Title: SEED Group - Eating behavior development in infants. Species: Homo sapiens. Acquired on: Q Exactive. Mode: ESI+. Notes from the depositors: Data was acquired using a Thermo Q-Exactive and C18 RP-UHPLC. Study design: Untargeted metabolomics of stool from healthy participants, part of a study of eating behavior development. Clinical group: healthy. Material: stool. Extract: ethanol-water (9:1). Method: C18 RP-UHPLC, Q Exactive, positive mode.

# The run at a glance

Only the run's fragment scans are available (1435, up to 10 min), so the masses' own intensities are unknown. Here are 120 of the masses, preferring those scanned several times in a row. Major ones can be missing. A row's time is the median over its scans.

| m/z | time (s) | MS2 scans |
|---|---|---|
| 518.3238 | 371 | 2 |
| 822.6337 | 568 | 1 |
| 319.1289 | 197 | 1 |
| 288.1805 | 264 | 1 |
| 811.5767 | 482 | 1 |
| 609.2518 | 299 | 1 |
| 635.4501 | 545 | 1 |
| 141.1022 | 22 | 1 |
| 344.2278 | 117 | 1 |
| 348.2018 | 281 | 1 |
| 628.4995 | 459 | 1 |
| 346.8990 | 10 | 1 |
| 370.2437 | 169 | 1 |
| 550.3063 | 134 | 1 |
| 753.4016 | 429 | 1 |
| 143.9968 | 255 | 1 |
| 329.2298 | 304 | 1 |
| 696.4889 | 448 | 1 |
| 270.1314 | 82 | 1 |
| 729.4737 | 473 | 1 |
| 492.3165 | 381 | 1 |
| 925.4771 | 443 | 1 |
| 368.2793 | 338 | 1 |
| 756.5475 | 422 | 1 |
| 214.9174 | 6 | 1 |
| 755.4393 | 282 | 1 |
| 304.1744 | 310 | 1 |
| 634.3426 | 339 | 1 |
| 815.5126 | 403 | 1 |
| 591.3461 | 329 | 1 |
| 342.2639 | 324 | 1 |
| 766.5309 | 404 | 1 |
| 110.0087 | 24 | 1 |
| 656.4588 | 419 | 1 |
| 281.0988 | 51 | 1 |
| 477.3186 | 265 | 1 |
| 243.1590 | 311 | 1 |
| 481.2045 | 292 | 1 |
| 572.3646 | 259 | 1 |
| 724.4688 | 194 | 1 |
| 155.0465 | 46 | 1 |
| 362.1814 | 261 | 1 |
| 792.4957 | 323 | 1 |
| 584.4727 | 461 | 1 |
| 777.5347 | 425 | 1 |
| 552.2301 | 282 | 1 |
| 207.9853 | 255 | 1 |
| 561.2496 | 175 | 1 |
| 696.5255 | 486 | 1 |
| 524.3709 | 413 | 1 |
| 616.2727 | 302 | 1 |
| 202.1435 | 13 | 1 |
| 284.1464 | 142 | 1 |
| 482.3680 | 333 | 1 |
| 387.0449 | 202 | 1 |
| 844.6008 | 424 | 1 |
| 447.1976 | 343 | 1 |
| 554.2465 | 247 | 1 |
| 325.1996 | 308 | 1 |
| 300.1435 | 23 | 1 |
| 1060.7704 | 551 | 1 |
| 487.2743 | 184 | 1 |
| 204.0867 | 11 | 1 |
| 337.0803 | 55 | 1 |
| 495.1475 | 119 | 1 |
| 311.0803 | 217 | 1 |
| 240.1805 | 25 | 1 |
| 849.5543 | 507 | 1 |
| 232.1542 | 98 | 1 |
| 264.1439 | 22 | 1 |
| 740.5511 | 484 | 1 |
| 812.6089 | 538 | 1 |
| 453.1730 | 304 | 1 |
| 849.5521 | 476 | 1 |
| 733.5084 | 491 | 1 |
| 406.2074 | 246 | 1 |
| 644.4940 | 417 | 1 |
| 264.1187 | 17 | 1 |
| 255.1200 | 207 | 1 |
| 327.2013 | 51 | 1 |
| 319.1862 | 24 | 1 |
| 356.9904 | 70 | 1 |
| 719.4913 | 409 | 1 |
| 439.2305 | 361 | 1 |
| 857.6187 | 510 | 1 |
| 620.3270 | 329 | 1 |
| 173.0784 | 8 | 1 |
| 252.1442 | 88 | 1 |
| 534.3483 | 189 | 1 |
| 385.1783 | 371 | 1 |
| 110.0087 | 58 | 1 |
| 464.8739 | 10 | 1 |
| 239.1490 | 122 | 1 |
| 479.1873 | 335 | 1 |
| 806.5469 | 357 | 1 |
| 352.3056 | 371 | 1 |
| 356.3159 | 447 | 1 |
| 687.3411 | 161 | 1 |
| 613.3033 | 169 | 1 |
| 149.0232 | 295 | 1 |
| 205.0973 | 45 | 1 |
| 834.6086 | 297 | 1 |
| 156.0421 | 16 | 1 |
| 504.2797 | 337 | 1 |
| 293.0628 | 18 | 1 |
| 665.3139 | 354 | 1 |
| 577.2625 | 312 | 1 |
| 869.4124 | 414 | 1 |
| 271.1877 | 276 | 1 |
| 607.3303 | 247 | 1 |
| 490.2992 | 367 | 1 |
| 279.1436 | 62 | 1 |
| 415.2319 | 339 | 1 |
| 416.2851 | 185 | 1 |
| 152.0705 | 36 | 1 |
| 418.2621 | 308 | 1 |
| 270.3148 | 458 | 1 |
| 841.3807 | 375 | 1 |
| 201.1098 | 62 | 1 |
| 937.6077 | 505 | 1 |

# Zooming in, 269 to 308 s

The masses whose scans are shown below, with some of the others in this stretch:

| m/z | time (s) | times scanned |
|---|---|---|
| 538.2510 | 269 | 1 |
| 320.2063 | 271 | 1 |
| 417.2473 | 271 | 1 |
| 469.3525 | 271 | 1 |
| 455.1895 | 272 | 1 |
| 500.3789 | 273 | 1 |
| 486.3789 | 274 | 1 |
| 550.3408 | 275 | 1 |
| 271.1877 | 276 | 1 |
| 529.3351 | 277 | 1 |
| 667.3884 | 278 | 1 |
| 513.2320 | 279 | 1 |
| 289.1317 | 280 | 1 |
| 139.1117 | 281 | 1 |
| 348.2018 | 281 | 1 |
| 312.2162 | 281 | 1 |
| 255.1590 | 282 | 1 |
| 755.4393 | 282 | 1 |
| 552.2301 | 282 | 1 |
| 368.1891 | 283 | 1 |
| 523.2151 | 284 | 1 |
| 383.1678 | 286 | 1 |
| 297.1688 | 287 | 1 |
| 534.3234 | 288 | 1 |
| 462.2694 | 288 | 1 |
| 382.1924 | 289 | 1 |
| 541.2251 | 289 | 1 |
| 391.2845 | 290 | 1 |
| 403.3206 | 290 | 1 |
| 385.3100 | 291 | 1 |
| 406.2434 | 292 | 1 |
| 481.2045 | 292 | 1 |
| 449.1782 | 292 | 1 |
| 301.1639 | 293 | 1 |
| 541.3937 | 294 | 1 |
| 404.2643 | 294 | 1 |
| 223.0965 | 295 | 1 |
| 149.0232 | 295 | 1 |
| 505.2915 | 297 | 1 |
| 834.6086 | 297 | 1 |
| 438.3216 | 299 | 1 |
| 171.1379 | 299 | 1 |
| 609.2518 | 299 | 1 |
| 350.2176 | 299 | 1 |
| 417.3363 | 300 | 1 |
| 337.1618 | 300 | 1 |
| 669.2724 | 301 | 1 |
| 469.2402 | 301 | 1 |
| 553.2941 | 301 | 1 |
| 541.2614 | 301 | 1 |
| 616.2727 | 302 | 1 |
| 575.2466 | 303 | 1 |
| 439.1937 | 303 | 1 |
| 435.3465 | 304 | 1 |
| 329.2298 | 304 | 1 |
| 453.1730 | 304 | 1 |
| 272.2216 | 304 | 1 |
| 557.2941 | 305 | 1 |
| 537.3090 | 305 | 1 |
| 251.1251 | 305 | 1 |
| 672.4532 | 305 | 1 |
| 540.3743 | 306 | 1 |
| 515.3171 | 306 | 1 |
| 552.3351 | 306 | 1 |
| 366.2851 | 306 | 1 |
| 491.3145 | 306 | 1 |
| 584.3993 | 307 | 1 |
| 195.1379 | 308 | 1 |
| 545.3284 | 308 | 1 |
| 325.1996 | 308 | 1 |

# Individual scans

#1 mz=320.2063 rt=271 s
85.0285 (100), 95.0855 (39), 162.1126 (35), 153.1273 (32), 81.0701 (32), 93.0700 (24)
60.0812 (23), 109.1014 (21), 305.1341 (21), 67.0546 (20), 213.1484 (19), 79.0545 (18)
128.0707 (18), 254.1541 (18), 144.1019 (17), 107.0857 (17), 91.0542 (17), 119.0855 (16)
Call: [M+H]+ of CAR 8:0;O2, C15H29NO6 (rule-based lipid annotation). Only the carbons, unsaturation and extra oxygens of the chain are known.
Peaks: 60.0812 C3H10N+; 67.0546 C5H7+; 79.0545 C6H7+; 81.0701 C6H9+; 85.0285 C4H5O2+; 91.0542 C7H7+; 93.0700 C7H9+; 95.0855 C7H11+; 107.0857 C8H11+; 109.1014 C8H13+; 119.0855 C9H11+; 128.0707 C6H10NO2+; 144.1019 C7H14NO2+; 153.1273 C10H17O+; 162.1126 C7H16NO3+; 213.1484 C12H21O3+

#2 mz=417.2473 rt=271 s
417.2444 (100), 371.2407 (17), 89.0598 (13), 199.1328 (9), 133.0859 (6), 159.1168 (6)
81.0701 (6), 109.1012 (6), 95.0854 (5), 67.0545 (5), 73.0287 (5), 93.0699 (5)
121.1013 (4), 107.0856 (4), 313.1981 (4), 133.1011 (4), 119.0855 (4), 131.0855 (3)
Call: Mass differences fit CH2O2 to 371.2407. Small ions: 159.1168 C12H15+, 131.0855 C10H11+, 121.1013 C9H13+, 119.0855 C9H11+, 109.1012 C8H13+, 107.0856 C8H11+, 95.0854 C7H11+, 93.0699 C7H9+, 89.0598 C4H9O2+, 81.0701 C6H9+, 73.0287 C3H5O2+, 67.0545 C5H7+. Commonly read as 89.0598 (polyethylene glycol unit), though other structures fit. No formula scored well. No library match.

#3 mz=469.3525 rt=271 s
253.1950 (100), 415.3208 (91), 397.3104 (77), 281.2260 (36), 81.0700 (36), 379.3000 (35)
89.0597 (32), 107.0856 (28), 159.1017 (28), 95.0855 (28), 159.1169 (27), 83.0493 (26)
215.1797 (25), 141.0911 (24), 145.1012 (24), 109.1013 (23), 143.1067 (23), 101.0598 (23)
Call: Likely formula C27H48O6 ([M+H]+, ion C27H49O6+).
Peaks: 81.0700 C6H9+; 83.0493 C5H7O+; 95.0855 C7H11+; 101.0598 C5H9O2+; 107.0856 C8H11+; 109.1013 C8H13+; 141.0911 C8H13O2+; 143.1067 C8H15O2+; 145.1012 C11H13+; 159.1017 C8H15O3+; 159.1169 C12H15+; 215.1797 C16H23+; 253.1950 C19H25+; 379.3000 C27H39O+; 397.3104 C27H41O2+; 415.3208 C27H43O3+ loss of 3 H2O
Candidates for C27H48O6 [M+H]+, with the chance of each: CC(CC(O)CC(CO)CO)C1CCC2C3C(O)CC4CC(O)CCC4(C)C3CC(O)C12C (in silico) 0.09; Scymnol, CC(CCC(O)C(CO)CO)C1CCC2C3C(O)CC4CC(O)CCC4(C)C3CC(O)C12C 0.06; other 0.85

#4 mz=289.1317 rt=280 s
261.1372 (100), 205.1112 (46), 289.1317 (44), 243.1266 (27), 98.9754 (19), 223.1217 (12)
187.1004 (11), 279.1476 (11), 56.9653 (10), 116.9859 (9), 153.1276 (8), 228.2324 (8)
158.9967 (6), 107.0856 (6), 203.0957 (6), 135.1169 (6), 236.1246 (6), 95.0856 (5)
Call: Reads as calcium adduct ion (CaC12H25O5+).

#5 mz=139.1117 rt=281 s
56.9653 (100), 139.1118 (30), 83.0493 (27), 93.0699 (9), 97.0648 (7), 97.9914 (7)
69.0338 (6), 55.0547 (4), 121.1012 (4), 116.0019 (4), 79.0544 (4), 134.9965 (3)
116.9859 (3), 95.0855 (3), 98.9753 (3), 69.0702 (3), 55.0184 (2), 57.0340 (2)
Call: Ion formula C9H15O+; adduct and structure open. Some main peaks are unassigned, so the spectrum may be mixed.

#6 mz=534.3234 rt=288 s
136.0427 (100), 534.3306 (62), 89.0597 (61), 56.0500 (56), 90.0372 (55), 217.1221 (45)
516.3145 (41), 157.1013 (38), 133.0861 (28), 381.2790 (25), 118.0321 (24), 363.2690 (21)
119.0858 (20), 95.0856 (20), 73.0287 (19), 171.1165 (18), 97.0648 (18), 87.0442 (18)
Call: Mass differences fit H2O to 516.3145. Small ions: 171.1165 C13H15+, 157.1013 C12H13+, 119.0858 C9H11+, 97.0648 C6H9O+, 95.0856 C7H11+, 89.0597 C4H9O2+, 87.0442 C4H7O2+, 73.0287 C3H5O2+, 56.0500 C3H6N+. Commonly read as 89.0597 (polyethylene glycol unit), though other structures fit. No formula scored well. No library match.

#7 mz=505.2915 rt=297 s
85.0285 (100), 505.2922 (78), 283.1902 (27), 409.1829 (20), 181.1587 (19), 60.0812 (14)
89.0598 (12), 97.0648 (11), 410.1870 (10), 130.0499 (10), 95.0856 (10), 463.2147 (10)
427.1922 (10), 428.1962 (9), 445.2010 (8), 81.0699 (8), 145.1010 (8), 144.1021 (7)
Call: Small ions: 145.1010 C11H13+, 144.1021 C7H14NO2+, 130.0499 C5H8NO3+, 97.0648 C6H9O+, 95.0856 C7H11+, 89.0598 C4H9O2+, 85.0285 C4H5O2+, 81.0699 C6H9+, 60.0812 C3H10N+. Commonly read as 85.0285 (the acylcarnitine marker), though other structures fit. No formula scored well. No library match.

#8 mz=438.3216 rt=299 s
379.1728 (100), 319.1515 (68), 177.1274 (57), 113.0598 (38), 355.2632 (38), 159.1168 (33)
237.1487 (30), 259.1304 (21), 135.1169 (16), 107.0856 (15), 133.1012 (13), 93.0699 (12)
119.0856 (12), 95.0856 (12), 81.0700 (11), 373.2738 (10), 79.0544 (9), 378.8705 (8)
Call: Best ion formula, uncertain: C25H44NO5+. The call may need more than this one scan.
Peaks: 79.0544 C6H7+; 81.0700 C6H9+; 93.0699 C7H9+; 95.0856 C7H11+; 107.0856 C8H11+; 113.0598 C6H9O2+; 119.0856 C9H11+; 135.1169 C10H15+; 159.1168 C12H15+; 177.1274 C12H17O+; 237.1487 C14H21O3+; 355.2632 C24H35O2+; 373.2738 C24H37O3+

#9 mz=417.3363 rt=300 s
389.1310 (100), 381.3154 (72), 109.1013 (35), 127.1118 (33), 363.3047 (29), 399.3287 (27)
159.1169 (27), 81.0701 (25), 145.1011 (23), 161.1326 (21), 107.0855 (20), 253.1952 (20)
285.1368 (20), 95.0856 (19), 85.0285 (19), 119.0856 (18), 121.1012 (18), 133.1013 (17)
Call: Likely formula C27H48O5 ([M+H-2H2O]+, ion C27H45O3+).
Peaks: 81.0701 C6H9+; 85.0285 C4H5O2+; 95.0856 C7H11+; 107.0855 C8H11+; 109.1013 C8H13+; 119.0856 C9H11+; 121.1012 C9H13+; 127.1118 C8H15O+; 145.1011 C11H13+; 159.1169 C12H15+; 161.1326 C12H17+; 363.3047 C27H39+ loss of 3 H2O; 381.3154 C27H41O+ loss of 2 H2O
Candidates for C27H48O5 [M+H-2H2O]+, with the chance of each: CC(CO)CC(O)CC(C)C1CCC2C3C(O)CC4CC(O)CCC4(C)C3CC(O)C12C 0.06; Latimerol, CC(CCCC(CO)CO)C1CCC2C3C(O)CC4CC(O)CCC4(C)C3CC(O)C12C 0.05; 5beta-Bufol, CC(CCCC(C)(O)CO)C1CCC2C3C(O)CC4CC(O)CCC4(C)C3CC(O)C12C 0.04; other 0.85

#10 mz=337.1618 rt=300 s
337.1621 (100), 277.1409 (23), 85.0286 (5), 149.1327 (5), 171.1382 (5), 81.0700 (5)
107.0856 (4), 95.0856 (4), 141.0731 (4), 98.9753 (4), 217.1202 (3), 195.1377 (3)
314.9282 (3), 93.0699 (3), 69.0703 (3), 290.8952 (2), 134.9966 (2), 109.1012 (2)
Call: Likely formula C16H26O6 ([M+Na]+, ion C16H26NaO6+). A better scan would help confirm this.
Peaks: 69.0703 C5H9+; 81.0700 C6H9+; 85.0286 C4H5O2+; 93.0699 C7H9+; 95.0856 C7H11+; 107.0856 C8H11+; 109.1012 C8H13+; 149.1327 C11H17+; 171.1382 C10H19O2+; 195.1377 C12H19O2+; 217.1202 C12H18NaO2+; 277.1409 C14H22NaO4+ loss of C2H4O2; 337.1621 C16H26NaO6+ (precursor)

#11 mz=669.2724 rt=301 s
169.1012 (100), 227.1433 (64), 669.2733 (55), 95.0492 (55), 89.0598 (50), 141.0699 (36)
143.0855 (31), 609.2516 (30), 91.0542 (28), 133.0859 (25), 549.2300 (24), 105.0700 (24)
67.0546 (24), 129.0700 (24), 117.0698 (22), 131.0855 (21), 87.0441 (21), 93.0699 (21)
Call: Best ion formula, uncertain: C30H46NaO15+. Another ion of the same compound would help confirm this.
Peaks: 67.0546 C5H7+; 87.0441 C4H7O2+; 89.0598 C4H9O2+; 91.0542 C7H7+; 93.0699 C7H9+; 95.0492 C6H7O+; 105.0700 C8H9+; 117.0698 C9H9+; 129.0700 C10H9+; 131.0855 C10H11+; 141.0699 C11H9+; 143.0855 C11H11+; 169.1012 C13H13+; 227.1433 C16H19O+; 549.2300 C26H38NaO11+; 609.2516 C28H42NaO13+ loss of C2H4O2; 669.2733 C30H46NaO15+ (precursor)

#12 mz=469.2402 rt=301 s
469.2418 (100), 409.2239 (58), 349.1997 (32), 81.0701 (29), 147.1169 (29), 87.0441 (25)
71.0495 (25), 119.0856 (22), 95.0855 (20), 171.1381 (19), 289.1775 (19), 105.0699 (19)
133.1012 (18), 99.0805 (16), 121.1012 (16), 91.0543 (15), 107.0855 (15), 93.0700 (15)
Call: Best ion formula, uncertain: C22H38NaO9+. Another ion of the same compound would help confirm this.
Peaks: 71.0495 C4H7O+; 81.0701 C6H9+; 87.0441 C4H7O2+; 91.0543 C7H7+; 93.0700 C7H9+; 95.0855 C7H11+; 99.0805 C6H11O+; 105.0699 C8H9+; 107.0855 C8H11+; 119.0856 C9H11+; 121.1012 C9H13+; 147.1169 C11H15+; 171.1381 C10H19O2+; 289.1775 C16H26NaO3+; 409.2239 C22H33O7+; 469.2418 C22H38NaO9+ (precursor)

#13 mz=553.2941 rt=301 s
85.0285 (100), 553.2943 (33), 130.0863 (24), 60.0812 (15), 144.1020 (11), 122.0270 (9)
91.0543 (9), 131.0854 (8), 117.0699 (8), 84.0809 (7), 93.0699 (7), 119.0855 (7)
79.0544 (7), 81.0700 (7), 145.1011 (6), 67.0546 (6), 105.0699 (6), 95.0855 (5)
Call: Small ions: 145.1011 C11H13+, 144.1020 C7H14NO2+, 131.0854 C10H11+, 130.0863 C6H12NO2+, 119.0855 C9H11+, 117.0699 C9H9+, 105.0699 C8H9+, 95.0855 C7H11+, 93.0699 C7H9+, 91.0543 C7H7+, 85.0285 C4H5O2+, 84.0809 C5H10N+, 81.0700 C6H9+, 79.0544 C6H7+, 67.0546 C5H7+, 60.0812 C3H10N+. Commonly read as 85.0285 (the acylcarnitine marker), though other structures fit. Ranked ion formulas (unconfirmed): C28H45N2O7S+ 0.41. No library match.

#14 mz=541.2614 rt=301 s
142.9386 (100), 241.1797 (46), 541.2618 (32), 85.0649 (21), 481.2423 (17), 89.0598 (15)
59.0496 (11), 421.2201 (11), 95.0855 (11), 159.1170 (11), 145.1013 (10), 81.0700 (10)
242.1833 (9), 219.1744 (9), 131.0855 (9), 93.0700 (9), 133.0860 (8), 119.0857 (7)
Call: Best ion formula, uncertain: C27H41O11+. A better scan would help confirm this.
Peaks: 59.0496 C3H7O+; 81.0700 C6H9+; 85.0649 C5H9O+; 89.0598 C4H9O2+; 93.0700 C7H9+; 95.0855 C7H11+; 119.0857 C9H11+; 131.0855 C10H11+; 145.1013 C11H13+; 159.1170 C12H15+; 219.1744 C15H23O+; 241.1797 C14H25O3+; 481.2423 C25H37O9+ loss of C2H4O2; 541.2618 C27H41O11+ (precursor)

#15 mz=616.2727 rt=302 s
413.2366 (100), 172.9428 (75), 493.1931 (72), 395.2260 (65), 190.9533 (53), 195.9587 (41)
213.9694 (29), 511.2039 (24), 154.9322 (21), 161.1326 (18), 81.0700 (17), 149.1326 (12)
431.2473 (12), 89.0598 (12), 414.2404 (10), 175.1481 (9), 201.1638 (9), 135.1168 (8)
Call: Small ions: 161.1326 C12H17+, 149.1326 C11H17+, 135.1168 C10H15+, 89.0598 C4H9O2+, 81.0700 C6H9+. No formula scored well. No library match.

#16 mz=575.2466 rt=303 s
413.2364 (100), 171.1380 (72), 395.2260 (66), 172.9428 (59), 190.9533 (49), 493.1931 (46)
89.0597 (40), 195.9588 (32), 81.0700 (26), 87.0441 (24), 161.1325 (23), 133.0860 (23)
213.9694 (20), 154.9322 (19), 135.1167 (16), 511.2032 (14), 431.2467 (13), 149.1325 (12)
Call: Small ions: 171.1380 C10H19O2+, 161.1325 C12H17+, 149.1325 C11H17+, 135.1167 C10H15+, 89.0597 C4H9O2+, 87.0441 C4H7O2+, 81.0700 C6H9+. Commonly read as 89.0597 (polyethylene glycol unit), though other structures fit. No formula scored well. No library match.

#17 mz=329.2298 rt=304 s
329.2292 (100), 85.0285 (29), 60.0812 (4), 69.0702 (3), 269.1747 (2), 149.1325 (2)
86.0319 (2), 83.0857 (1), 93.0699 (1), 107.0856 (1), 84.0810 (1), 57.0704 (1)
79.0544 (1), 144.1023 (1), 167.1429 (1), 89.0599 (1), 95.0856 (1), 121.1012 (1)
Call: Likely formula C16H34O5 ([M+Na]+, ion C16H34NaO5+). Another ion of the same compound would help confirm this.
Peaks: 69.0702 C5H9+; 83.0857 C6H11+; 85.0285 C4H5O2+; 93.0699 C7H9+; 149.1325 C11H17+; 329.2292 C16H34NaO5+ (precursor)

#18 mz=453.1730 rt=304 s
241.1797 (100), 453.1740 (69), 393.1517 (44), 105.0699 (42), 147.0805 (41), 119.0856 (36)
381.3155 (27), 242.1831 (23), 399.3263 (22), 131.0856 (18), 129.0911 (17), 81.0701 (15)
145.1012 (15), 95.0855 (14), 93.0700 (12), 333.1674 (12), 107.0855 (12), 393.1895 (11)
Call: Best ion formula, uncertain: C20H30NaO10+. Another ion of the same compound would help confirm this.
Peaks: 81.0701 C6H9+; 93.0700 C7H9+; 95.0855 C7H11+; 105.0699 C8H9+; 107.0855 C8H11+; 119.0856 C9H11+; 129.0911 C7H13O2+; 131.0856 C10H11+; 145.1012 C11H13+; 147.0805 C10H11O+; 241.1797 C14H25O3+; 333.1674 C17H26NaO5+; 393.1517 C18H26NaO8+ loss of C2H4O2; 453.1740 C20H30NaO10+ (precursor)

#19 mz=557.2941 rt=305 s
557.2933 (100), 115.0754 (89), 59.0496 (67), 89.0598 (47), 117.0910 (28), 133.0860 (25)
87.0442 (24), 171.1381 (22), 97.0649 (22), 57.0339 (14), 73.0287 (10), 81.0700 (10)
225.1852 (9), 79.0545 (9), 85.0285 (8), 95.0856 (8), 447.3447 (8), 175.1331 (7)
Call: Small ions: 171.1381 C10H19O2+, 117.0910 C6H13O2+, 115.0754 C6H11O2+, 97.0649 C6H9O+, 95.0856 C7H11+, 89.0598 C4H9O2+, 87.0442 C4H7O2+, 85.0285 C4H5O2+, 81.0700 C6H9+, 79.0545 C6H7+, 73.0287 C3H5O2+, 59.0496 C3H7O+, 57.0339 C3H5O+. Commonly read as 89.0598 (polyethylene glycol unit), though other structures fit. Ranked ion formulas (unconfirmed): C28H45O11+ 0.29. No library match.

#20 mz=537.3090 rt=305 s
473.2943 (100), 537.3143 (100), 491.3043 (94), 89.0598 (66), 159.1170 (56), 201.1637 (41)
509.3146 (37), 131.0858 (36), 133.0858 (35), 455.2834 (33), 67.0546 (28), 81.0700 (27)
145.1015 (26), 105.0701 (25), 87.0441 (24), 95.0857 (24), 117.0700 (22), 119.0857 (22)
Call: Mass differences fit CO to 509.3146, CH2O2 to 491.3043, CH2O2 + H2O to 473.2943. Small ions: 159.1170 C12H15+, 145.1015 C11H13+, 131.0858 C10H11+, 119.0857 C9H11+, 117.0700 C9H9+, 105.0701 C8H9+, 95.0857 C7H11+, 89.0598 C4H9O2+, 87.0441 C4H7O2+, 81.0700 C6H9+, 67.0546 C5H7+. Commonly read as 89.0598 (polyethylene glycol unit), though other structures fit. Ranked ion formulas (unconfirmed): C26H49O9S+ 0.22; C28H46N2O6P+ 0.10. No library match.

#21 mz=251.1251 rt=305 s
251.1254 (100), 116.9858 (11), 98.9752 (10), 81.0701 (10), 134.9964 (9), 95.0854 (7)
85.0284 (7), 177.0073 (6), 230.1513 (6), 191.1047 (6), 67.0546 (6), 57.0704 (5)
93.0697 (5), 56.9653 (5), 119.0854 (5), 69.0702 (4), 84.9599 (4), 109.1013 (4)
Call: Mass differences fit C2H4O2 to 191.1047. Small ions: 109.1013 C8H13+, 95.0854 C7H11+, 93.0697 C7H9+, 85.0284 C4H5O2+, 81.0701 C6H9+, 69.0702 C5H9+, 67.0546 C5H7+, 57.0704 C4H9+. No formula scored well. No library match.

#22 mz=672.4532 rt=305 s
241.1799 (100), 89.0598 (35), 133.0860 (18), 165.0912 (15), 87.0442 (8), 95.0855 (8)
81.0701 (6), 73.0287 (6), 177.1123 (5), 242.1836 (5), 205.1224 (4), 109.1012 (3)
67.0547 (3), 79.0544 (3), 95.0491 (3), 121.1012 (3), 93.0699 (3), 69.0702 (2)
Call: Likely formula C32H62O13 ([M+NH4]+, ion C32H66NO13+).
Peaks: 73.0287 C3H5O2+; 81.0701 C6H9+; 87.0442 C4H7O2+; 89.0598 C4H9O2+; 95.0855 C7H11+; 165.0912 C10H13O2+; 177.1123 C8H17O4+; 241.1799 C14H25O3+

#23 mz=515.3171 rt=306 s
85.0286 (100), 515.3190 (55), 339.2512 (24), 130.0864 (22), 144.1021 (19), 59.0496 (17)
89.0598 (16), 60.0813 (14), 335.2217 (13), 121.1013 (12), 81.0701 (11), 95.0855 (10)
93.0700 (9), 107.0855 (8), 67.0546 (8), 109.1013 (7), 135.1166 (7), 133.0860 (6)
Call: Small ions: 144.1021 C7H14NO2+, 135.1166 C10H15+, 130.0864 C6H12NO2+, 121.1013 C9H13+, 109.1013 C8H13+, 107.0855 C8H11+, 95.0855 C7H11+, 93.0700 C7H9+, 89.0598 C4H9O2+, 85.0286 C4H5O2+, 81.0701 C6H9+, 67.0546 C5H7+, 60.0813 C3H10N+, 59.0496 C3H7O+. Commonly read as 89.0598 (polyethylene glycol unit), 85.0286 (the acylcarnitine marker), though other structures fit. Ranked ion formulas (unconfirmed): C22H47N2O11+ 0.09. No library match.

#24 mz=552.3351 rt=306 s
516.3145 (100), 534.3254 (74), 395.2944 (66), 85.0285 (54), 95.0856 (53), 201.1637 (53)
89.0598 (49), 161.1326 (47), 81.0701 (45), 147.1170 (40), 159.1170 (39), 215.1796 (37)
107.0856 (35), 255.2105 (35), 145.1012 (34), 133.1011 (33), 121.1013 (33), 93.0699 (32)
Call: Best ion formula, uncertain: C30H50NO6S+.
Peaks: 81.0701 C6H9+; 85.0285 C4H5O2+; 93.0699 C7H9+; 95.0856 C7H11+; 107.0856 C8H11+; 121.1013 C9H13+; 145.1012 C11H13+; 147.1170 C11H15+; 159.1170 C12H15+; 161.1326 C12H17+; 201.1637 C15H21+; 215.1796 C16H23+; 255.2105 C19H27+; 395.2944 C27H39O2+; 516.3145 C30H46NO4S+ loss of 2 H2O; 534.3254 C30H48NO5S+ loss of H2O

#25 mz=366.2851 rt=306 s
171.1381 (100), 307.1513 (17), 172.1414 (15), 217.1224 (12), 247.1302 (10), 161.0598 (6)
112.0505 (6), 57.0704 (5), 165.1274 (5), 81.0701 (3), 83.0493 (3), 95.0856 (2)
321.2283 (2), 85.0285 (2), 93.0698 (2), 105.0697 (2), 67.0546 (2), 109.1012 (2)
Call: Likely 2-[2-[2-(2-ethoxyethoxy)ethoxy]ethoxy]ethyl octanoate, CCCCCCCC(=O)OCCOCCOCCOCCOCC (C18H36O6, [M+NH4]+). Likely class: Fatty Acyls.
Peaks: 57.0704 C4H9+ (*CCCC); 165.1274 C11H17O+; 171.1381 C10H19O2+ (*CCOC(=O)CCCCCCC)
Candidates for C18H36O6 [M+NH4]+, with the chance of each: 2-[2-[2-(2-ethoxyethoxy)ethoxy]ethoxy]ethyl octanoate, CCCCCCCC(=O)OCCOCCOCCOCCOCC 0.73; other 0.27

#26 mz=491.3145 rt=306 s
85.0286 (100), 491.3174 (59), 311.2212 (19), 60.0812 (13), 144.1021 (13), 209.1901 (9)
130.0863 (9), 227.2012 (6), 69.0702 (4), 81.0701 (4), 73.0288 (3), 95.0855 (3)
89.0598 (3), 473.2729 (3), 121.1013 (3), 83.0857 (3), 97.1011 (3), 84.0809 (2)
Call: Small ions: 144.1021 C7H14NO2+, 130.0863 C6H12NO2+, 85.0286 C4H5O2+, 60.0812 C3H10N+. Commonly read as 85.0286 (the acylcarnitine marker), though other structures fit. Ranked ion formulas (unconfirmed): C24H47N2O6S+ 0.23. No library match.

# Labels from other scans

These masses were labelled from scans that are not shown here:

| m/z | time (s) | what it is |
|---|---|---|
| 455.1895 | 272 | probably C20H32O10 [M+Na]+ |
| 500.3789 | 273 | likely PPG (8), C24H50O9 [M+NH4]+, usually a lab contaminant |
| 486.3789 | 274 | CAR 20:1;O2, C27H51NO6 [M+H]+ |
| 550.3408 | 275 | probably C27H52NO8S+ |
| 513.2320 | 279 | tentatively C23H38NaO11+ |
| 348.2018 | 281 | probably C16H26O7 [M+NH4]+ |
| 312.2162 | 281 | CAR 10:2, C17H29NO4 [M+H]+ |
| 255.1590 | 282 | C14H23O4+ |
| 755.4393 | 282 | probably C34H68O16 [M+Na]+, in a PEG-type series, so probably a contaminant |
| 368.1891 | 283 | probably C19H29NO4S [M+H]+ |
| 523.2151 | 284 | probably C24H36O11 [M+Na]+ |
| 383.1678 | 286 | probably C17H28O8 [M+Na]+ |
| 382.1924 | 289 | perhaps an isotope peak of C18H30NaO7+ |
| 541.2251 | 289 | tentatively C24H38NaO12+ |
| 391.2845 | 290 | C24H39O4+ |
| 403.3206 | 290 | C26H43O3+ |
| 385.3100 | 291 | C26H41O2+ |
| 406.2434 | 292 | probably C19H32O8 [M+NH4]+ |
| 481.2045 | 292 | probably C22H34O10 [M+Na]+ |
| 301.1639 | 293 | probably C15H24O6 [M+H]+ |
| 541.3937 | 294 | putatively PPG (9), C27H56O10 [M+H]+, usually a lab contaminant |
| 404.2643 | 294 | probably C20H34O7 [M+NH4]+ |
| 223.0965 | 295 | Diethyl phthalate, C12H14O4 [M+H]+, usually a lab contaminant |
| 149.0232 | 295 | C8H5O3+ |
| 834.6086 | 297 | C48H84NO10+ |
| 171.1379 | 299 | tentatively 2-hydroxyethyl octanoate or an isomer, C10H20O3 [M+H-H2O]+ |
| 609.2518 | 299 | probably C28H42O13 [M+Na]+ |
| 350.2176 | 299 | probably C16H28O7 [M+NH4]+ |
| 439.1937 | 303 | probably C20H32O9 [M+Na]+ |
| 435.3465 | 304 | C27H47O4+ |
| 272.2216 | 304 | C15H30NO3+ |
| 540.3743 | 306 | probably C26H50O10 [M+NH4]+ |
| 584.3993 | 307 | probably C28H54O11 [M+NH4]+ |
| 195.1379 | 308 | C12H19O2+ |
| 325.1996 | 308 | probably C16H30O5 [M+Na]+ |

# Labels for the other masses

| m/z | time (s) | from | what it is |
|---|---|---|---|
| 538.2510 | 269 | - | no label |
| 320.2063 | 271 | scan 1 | CAR 8:0;O2, C15H29NO6 [M+H]+ |
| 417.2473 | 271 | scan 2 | no label |
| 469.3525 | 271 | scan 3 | probably C27H48O6 [M+H]+ |
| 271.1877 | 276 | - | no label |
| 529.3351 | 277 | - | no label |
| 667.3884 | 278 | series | probably a PEG-type polymer or detergent, one of a series 44.026 Da apart in neutral mass |
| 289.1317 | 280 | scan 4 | probably a calcium adduct ion |
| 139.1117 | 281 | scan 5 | probably C9H15O+ (the spectrum may be mixed) |
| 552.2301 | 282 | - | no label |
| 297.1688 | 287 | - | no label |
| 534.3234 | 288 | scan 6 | no label |
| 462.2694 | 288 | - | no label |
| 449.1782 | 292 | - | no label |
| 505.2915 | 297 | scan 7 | no label |
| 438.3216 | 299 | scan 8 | tentatively C25H44NO5+ |
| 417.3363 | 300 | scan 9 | probably C27H48O5 [M+H-2H2O]+ |
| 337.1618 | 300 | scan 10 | probably C16H26O6 [M+Na]+ |
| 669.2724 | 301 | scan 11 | tentatively C30H46NaO15+ |
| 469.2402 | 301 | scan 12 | tentatively C22H38NaO9+ |
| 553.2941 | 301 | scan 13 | no label |
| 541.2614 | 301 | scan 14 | tentatively C27H41O11+ |
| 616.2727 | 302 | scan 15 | no label |
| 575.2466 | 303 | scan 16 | no label |
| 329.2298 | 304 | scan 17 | probably C16H34O5 [M+Na]+ |
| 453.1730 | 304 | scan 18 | tentatively C20H30NaO10+ |
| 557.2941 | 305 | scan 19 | no label |
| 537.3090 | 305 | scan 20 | no label |
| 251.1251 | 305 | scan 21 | no label |
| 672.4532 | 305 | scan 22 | probably C32H62O13 [M+NH4]+ |
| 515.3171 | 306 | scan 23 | no label |
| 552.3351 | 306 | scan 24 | tentatively C30H50NO6S+ |
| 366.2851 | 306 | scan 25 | likely 2-[2-[2-(2-ethoxyethoxy)ethoxy]ethoxy]ethyl octanoate, C18H36O6 [M+NH4]+, usually a lab contaminant |
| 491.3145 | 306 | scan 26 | no label |
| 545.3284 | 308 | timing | probably [M+Na]+ of the molecule that gives 540.3743 (C26H50O10) |

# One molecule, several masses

- At 306 s, 2 masses probably come from one molecule, C26H50O10: 540.3743 [M+NH4]+ and 545.3284 [M+Na]+.